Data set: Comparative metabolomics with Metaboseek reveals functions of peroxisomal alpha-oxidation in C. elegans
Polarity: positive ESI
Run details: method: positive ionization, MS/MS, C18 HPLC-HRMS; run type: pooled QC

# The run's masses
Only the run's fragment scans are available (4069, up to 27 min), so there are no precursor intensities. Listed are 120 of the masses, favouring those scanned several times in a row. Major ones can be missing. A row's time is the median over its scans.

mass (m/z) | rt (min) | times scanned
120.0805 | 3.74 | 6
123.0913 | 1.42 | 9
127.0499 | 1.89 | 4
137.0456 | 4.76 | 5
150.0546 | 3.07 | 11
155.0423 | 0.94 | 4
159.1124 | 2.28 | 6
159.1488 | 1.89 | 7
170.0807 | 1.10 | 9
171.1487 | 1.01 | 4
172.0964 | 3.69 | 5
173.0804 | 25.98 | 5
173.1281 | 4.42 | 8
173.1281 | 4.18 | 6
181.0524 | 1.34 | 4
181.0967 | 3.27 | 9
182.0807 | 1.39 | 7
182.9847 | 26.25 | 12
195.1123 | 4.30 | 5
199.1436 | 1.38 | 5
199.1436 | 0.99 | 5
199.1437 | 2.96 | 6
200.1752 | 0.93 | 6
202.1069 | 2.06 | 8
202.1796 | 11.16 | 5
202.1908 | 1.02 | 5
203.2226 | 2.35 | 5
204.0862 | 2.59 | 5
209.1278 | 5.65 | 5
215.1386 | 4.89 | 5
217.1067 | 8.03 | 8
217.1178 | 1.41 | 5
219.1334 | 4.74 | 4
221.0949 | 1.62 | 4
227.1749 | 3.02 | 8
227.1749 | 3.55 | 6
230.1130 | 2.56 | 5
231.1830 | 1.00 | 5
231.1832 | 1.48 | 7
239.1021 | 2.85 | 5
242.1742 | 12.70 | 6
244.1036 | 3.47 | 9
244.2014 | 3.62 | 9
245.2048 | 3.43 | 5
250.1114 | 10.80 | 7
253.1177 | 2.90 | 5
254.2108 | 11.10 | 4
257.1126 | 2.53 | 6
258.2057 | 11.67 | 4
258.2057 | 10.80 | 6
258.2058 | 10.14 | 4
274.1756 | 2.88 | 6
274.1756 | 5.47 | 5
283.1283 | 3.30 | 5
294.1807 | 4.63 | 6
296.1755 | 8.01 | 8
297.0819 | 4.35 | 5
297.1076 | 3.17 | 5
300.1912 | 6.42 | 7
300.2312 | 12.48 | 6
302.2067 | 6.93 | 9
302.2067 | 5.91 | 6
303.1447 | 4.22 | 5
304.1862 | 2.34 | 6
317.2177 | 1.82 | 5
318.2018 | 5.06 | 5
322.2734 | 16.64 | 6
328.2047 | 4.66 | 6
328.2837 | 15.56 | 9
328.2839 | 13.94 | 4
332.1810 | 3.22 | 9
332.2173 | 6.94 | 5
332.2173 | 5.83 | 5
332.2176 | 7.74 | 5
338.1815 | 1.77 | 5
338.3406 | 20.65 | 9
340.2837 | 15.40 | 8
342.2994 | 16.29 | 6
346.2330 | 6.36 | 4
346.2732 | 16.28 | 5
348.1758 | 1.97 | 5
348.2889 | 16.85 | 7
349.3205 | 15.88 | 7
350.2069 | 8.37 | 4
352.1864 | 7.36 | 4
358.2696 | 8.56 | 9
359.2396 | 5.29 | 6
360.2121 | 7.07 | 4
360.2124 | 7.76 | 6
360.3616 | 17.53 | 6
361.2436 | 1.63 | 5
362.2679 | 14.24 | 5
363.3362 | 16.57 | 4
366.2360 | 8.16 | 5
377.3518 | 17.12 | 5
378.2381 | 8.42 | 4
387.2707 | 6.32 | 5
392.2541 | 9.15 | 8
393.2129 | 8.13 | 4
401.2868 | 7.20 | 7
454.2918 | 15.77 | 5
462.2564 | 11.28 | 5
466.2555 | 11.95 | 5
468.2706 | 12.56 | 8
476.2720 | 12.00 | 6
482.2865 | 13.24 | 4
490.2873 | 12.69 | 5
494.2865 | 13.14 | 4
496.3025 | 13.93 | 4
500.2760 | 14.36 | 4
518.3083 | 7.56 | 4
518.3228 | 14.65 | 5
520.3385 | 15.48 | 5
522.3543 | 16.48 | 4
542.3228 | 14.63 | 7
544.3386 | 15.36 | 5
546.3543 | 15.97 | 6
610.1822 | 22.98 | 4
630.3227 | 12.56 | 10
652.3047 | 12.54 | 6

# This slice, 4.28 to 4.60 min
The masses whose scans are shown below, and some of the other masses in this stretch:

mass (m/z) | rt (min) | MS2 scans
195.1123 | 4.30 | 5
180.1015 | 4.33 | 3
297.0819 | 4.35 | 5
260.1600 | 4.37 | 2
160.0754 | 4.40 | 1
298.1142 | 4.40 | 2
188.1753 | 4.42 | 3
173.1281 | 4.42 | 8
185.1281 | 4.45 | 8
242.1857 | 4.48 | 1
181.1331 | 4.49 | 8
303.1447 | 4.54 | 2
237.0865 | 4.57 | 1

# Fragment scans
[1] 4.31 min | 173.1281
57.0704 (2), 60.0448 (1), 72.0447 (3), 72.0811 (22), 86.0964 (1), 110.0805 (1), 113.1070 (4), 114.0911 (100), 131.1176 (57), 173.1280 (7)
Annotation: Putatively N-(4-acetamidobutyl)acetamide (C8H16N2O2, [M+H]+): CC(=O)NCCCCNC(C)=O. Compound class: Carboxylic acids and derivatives.
Peak formulas, by exact mass:
  72.0447 C3H6NO+ loss of C5H11NO
  72.0811 C4H10N+ loss of C4H7NO2
  113.1070 C6H13N2+ loss of C2H4O2
  114.0911 C6H12NO+ from *CCCCNC(C)=O
  131.1176 C6H15N2O+ loss of C2H2O
  173.1280 precursor

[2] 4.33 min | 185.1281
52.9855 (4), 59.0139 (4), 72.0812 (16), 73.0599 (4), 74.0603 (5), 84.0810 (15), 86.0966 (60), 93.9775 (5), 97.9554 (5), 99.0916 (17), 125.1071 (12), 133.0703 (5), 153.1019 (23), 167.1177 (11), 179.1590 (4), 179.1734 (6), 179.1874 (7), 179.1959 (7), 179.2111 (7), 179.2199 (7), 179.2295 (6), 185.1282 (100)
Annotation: Composition C9H17N2O2+; not identified further. Likely class: Carboxylic acids and derivatives.
Peak formulas, by exact mass:
  72.0812 C4H10N+ loss of C5H7NO2
  74.0603 C3H8NO+ loss of C6H9NO
  84.0810 C5H10N+ loss of C4H7NO2
  86.0966 C5H12N+ loss of C4H5NO2
  99.0916 C5H11N2+ loss of C4H6O2
  125.1071 C7H13N2+ loss of C2H4O2
  153.1019 C8H13N2O+ loss of CH4O
  167.1177 C9H15N2O+ loss of H2O
  185.1282 precursor

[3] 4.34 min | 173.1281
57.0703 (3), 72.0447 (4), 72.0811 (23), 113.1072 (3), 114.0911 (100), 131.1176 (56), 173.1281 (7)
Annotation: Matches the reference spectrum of N-(4-acetamidobutyl)acetamide. Formula C8H16N2O2, ion [M+H]+, structure CC(=O)NCCCCNC(C)=O. Class: Organic acids and derivatives / Carboxylic acids and derivatives.
Peak formulas, by exact mass:
  72.0447 C3H6NO+ loss of C5H11NO
  72.0811 C4H10N+ loss of C4H7NO2
  113.1072 C6H13N2+ loss of C2H4O2
  114.0911 C6H12NO+ from *CCCCNC(C)=O
  131.1176 C6H15N2O+ loss of C2H2O
  173.1281 precursor

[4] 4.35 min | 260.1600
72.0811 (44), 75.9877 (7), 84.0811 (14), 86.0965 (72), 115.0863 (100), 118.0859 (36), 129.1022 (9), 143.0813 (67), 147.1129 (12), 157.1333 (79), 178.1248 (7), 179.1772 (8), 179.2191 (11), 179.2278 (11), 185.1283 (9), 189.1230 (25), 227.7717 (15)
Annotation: Ion C11H22N3O4+, likely [M+H]+ of C11H21N3O4; structure open.
Peak formulas, by exact mass:
  72.0811 C4H10N+ loss of C7H12N2O4
  84.0811 C5H10N+ loss of C6H12N2O4
  86.0965 C5H12N+ loss of C6H10N2O4
  115.0863 C5H11N2O+ loss of C6H11NO3
  118.0859 C5H12NO2+ loss of C6H10N2O2
  129.1022 C6H13N2O+ loss of C5H9NO3
  143.0813 C6H11N2O2+ loss of C5H11NO2
  147.1129 C6H15N2O2+ loss of C5H7NO2
  157.1333 C8H17N2O+ loss of C3H5NO3
  185.1283 C9H17N2O2+ loss of C2H5NO2
  189.1230 C8H17N2O3+ loss of C3H5NO

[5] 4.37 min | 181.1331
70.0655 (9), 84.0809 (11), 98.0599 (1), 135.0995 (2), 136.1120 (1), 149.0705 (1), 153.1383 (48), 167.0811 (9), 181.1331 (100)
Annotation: Composition C10H17N2O+; not identified further.
Peak formulas, by exact mass:
  70.0655 C4H8N+ loss of C6H9NO
  84.0809 C5H10N+ loss of C5H7NO
  153.1383 C9H17N2+ loss of CO
  181.1331 precursor

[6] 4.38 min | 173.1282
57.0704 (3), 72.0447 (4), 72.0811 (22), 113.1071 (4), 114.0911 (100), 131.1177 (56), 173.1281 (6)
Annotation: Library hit: N-(4-acetamidobutyl)acetamide; C8H16N2O2; [M+H]+; CC(=O)NCCCCNC(C)=O. Compound class: Organic acids and derivatives / Carboxylic acids and derivatives.
Peak formulas, by exact mass:
  72.0447 C3H6NO+ loss of C5H11NO
  72.0811 C4H10N+ loss of C4H7NO2
  113.1071 C6H13N2+ loss of C2H4O2
  114.0911 C6H12NO+ from *CCCCNC(C)=O
  131.1177 C6H15N2O+ loss of C2H2O
  173.1281 precursor

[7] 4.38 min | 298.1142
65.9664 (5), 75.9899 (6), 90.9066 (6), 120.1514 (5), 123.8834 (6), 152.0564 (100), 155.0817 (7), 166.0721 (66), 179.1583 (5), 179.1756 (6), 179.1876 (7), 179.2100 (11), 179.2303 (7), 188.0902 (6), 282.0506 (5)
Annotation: Tentative composition C11H16N5O5+.
Peak formulas, by exact mass:
  152.0564 C5H6N5O+ loss of C6H10O4
  155.0817 C7H11N2O2+ loss of C4H5N3O3
  166.0721 C6H8N5O+ loss of C5H8O4

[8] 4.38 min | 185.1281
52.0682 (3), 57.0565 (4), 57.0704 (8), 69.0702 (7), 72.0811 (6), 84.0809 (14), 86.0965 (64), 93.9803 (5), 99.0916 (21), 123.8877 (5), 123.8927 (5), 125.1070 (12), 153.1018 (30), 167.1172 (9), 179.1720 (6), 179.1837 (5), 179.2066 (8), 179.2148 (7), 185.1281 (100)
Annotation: Composition C9H17N2O2+; not identified further.
Peak formulas, by exact mass:
  57.0704 C4H9+ loss of C5H8N2O2
  69.0702 C5H9+ loss of C4H8N2O2
  72.0811 C4H10N+ loss of C5H7NO2
  84.0809 C5H10N+ loss of C4H7NO2
  86.0965 C5H12N+ loss of C4H5NO2
  99.0916 C5H11N2+ loss of C4H6O2
  125.1070 C7H13N2+ loss of C2H4O2
  153.1018 C8H13N2O+ loss of CH4O
  167.1172 C9H15N2O+ loss of H2O
  185.1281 precursor

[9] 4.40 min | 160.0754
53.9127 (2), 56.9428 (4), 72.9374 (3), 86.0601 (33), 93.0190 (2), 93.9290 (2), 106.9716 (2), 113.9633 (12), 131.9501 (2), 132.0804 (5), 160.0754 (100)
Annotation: Ion C10H10NO+, likely [M+H]+ of C10H9NO; structure open.

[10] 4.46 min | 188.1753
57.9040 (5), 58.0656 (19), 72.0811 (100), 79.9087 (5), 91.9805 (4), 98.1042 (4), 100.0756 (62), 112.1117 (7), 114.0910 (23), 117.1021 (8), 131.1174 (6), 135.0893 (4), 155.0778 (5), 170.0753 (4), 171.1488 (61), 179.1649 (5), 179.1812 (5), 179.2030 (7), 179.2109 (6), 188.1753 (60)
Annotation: Best structure, with high confidence: N8-Acetylspermidine, CC(=O)NCCCCNCCCN (C9H21N3O, [M+H]+). Likely class: Carboximidic acids and derivatives.
Peak formulas, by exact mass:
  58.0656 C3H8N+ loss of C6H14N2O
  72.0811 C4H10N+ loss of C5H12N2O
  100.0756 C5H10NO+ from *CCCNC(C)=O
  112.1117 C7H14N+ loss of C2H8N2O
  114.0910 C6H12NO+ from *CCCCNC(C)=O
  117.1021 C5H13N2O+ loss of C4H9N
  131.1174 C6H15N2O+ from *NCCCCNC(C)=O
  171.1488 C9H19N2O+ loss of NH3
  188.1753 precursor
Ranked candidates for C9H21N3O [M+H]+:
  0.92 N8-Acetylspermidine, CC(=O)NCCCCNCCCN
  0.08 other

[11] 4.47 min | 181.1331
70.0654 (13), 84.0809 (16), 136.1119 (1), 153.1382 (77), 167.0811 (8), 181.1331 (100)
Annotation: Composition C10H17N2O+; not identified further.
Peak formulas, by exact mass:
  70.0654 C4H8N+ loss of C6H9NO
  84.0809 C5H10N+ loss of C5H7NO
  153.1382 C9H17N2+ loss of CO
  181.1331 precursor
Ranked candidates for C10H16N2O [M+H]+:
  0.09 Smipine, O=CN1CCCCC1C1=NCCC1
  0.08 O=C1C2CCCN2CC2CCCN12 (in silico)
  0.83 other

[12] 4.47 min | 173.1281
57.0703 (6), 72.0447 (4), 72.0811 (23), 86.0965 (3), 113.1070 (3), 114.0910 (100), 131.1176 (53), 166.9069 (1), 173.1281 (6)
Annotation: Level 2: N-(4-acetamidobutyl)acetamide | C8H16N2O2 | [M+H]+ | O=C(C)NCCCCNC(C)=O. Belongs to Carboxylic acids and derivatives.
Peak formulas, by exact mass:
  72.0447 C3H6NO+ loss of C5H11NO
  72.0811 C4H10N+ loss of C4H7NO2
  113.1070 C6H13N2+ loss of C2H4O2
  114.0910 C6H12NO+ from *CCCCNC(C)=O
  131.1176 C6H15N2O+ loss of C2H2O
  173.1281 precursor

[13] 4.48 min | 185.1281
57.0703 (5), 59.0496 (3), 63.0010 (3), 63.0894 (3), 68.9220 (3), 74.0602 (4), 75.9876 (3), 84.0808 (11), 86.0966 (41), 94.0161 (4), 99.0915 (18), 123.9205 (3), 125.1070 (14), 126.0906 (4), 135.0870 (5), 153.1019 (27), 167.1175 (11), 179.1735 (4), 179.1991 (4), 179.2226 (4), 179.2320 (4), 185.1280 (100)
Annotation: Composition C9H17N2O2+; not identified further.
Peak formulas, by exact mass:
  57.0703 C4H9+ loss of C5H8N2O2
  59.0496 C3H7O+ loss of C6H10N2O
  74.0602 C3H8NO+ loss of C6H9NO
  84.0808 C5H10N+ loss of C4H7NO2
  86.0966 C5H12N+ loss of C4H5NO2
  99.0915 C5H11N2+ loss of C4H6O2
  125.1070 C7H13N2+ loss of C2H4O2
  126.0906 C7H12NO+ loss of C2H5NO
  153.1019 C8H13N2O+ loss of CH4O
  167.1175 C9H15N2O+ loss of H2O
  185.1280 precursor

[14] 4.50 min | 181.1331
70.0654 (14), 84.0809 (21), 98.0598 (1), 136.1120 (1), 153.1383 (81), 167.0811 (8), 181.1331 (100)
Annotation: Composition C10H17N2O+; not identified further.
Peak formulas, by exact mass:
  70.0654 C4H8N+ loss of C6H9NO
  84.0809 C5H10N+ loss of C5H7NO
  153.1383 C9H17N2+ loss of CO
  181.1331 precursor

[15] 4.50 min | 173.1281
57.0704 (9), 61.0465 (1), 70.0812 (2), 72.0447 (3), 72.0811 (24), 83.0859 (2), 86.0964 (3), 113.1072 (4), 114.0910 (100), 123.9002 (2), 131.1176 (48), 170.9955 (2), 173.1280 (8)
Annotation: Putatively N-(4-acetamidobutyl)acetamide (C8H16N2O2, [M+H]+): CC(=O)NCCCCNC(C)=O. Belongs to Organic acids and derivatives / Carboxylic acids and derivatives.
Peak formulas, by exact mass:
  72.0447 C3H6NO+ loss of C5H11NO
  72.0811 C4H10N+ loss of C4H7NO2
  113.1072 C6H13N2+ loss of C2H4O2
  114.0910 C6H12NO+ from *CCCCNC(C)=O
  131.1176 C6H15N2O+ loss of C2H2O
  173.1280 precursor

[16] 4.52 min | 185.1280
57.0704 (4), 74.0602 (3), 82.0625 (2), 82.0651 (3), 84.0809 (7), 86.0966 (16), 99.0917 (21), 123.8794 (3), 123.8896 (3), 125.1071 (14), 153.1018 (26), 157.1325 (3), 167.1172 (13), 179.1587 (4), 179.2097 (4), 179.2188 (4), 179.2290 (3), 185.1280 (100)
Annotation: Composition C9H17N2O2+; not identified further.
Peak formulas, by exact mass:
  57.0704 C4H9+ loss of C5H8N2O2
  74.0602 C3H8NO+ loss of C6H9NO
  82.0651 C5H8N+ loss of C4H9NO2
  84.0809 C5H10N+ loss of C4H7NO2
  86.0966 C5H12N+ loss of C4H5NO2
  99.0917 C5H11N2+ loss of C4H6O2
  125.1071 C7H13N2+ loss of C2H4O2
  153.1018 C8H13N2O+ loss of CH4O
  157.1325 C8H17N2O+ loss of CO
  167.1172 C9H15N2O+ loss of H2O
  185.1280 precursor

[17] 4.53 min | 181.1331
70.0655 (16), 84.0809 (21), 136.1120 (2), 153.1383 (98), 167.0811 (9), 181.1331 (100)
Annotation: Composition C10H17N2O+; not identified further.
Peak formulas, by exact mass:
  70.0655 C4H8N+ loss of C6H9NO
  84.0809 C5H10N+ loss of C5H7NO
  153.1383 C9H17N2+ loss of CO
  181.1331 precursor
Ranked candidates for C10H16N2O [M+H]+:
  0.09 Smipine, O=CN1CCCCC1C1=NCCC1
  0.08 O=C1C2CCCN2CC2CCCN12 (in silico)
  0.83 other

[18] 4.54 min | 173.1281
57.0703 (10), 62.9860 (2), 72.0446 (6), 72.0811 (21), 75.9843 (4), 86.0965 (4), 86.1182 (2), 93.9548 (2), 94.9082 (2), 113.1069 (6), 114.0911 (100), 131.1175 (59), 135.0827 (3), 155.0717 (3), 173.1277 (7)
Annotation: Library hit: N-(4-acetamidobutyl)acetamide; C8H16N2O2; [M+H]+; CC(=O)NCCCCNC(C)=O. Belongs to Organic acids and derivatives / Carboxylic acids and derivatives.
Peak formulas, by exact mass:
  72.0446 C3H6NO+ loss of C5H11NO
  72.0811 C4H10N+ loss of C4H7NO2
  113.1069 C6H13N2+ loss of C2H4O2
  114.0911 C6H12NO+ from *CCCCNC(C)=O
  131.1175 C6H15N2O+ loss of C2H2O
  173.1277 precursor

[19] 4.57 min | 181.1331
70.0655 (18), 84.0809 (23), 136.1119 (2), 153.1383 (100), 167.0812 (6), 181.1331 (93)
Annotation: Composition C10H17N2O+; not identified further.
Peak formulas, by exact mass:
  70.0655 C4H8N+ loss of C6H9NO
  84.0809 C5H10N+ loss of C5H7NO
  153.1383 C9H17N2+ loss of CO
  181.1331 precursor
Ranked candidates for C10H16N2O [M+H]+:
  0.09 Smipine, O=CN1CCCCC1C1=NCCC1
  0.08 O=C1C2CCCN2CC2CCCN12 (in silico)
  0.83 other

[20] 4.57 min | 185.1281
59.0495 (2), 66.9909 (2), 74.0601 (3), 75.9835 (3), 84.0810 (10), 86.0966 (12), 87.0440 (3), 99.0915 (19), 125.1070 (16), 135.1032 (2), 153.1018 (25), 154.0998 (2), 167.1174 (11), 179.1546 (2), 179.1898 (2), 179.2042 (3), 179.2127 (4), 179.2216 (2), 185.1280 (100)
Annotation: Composition C9H17N2O2+; not identified further.
Peak formulas, by exact mass:
  59.0495 C3H7O+ loss of C6H10N2O
  74.0601 C3H8NO+ loss of C6H9NO
  84.0810 C5H10N+ loss of C4H7NO2
  86.0966 C5H12N+ loss of C4H5NO2
  87.0440 C4H7O2+ loss of C5H10N2
  99.0915 C5H11N2+ loss of C4H6O2
  125.1070 C7H13N2+ loss of C2H4O2
  153.1018 C8H13N2O+ loss of CH4O
  167.1174 C9H15N2O+ loss of H2O
  185.1280 precursor

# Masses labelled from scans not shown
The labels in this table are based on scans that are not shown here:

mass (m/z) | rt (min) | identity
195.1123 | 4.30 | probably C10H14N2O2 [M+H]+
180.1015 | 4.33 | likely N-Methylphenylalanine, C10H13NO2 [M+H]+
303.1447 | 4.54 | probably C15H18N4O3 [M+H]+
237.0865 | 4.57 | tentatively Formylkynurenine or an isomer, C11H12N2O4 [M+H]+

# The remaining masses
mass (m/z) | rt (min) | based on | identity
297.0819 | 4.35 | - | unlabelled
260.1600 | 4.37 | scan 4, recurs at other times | probably C11H21N3O4 [M+H]+ (perhaps background, or a peak's tail)
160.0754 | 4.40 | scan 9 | probably C10H9NO [M+H]+
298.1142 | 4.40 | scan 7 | tentatively C11H16N5O5+
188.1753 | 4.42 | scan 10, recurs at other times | N8-Acetylspermidine, C9H21N3O [M+H]+ (perhaps background, or a peak's tail)
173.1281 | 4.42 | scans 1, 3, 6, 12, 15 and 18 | putatively N-(4-acetamidobutyl)acetamide, C8H16N2O2 [M+H]+
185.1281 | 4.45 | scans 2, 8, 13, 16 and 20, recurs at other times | C9H17N2O2+ (perhaps background, or a peak's tail)
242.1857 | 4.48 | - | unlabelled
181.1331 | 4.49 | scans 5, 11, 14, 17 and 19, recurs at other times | C10H17N2O+ (perhaps background, or a peak's tail)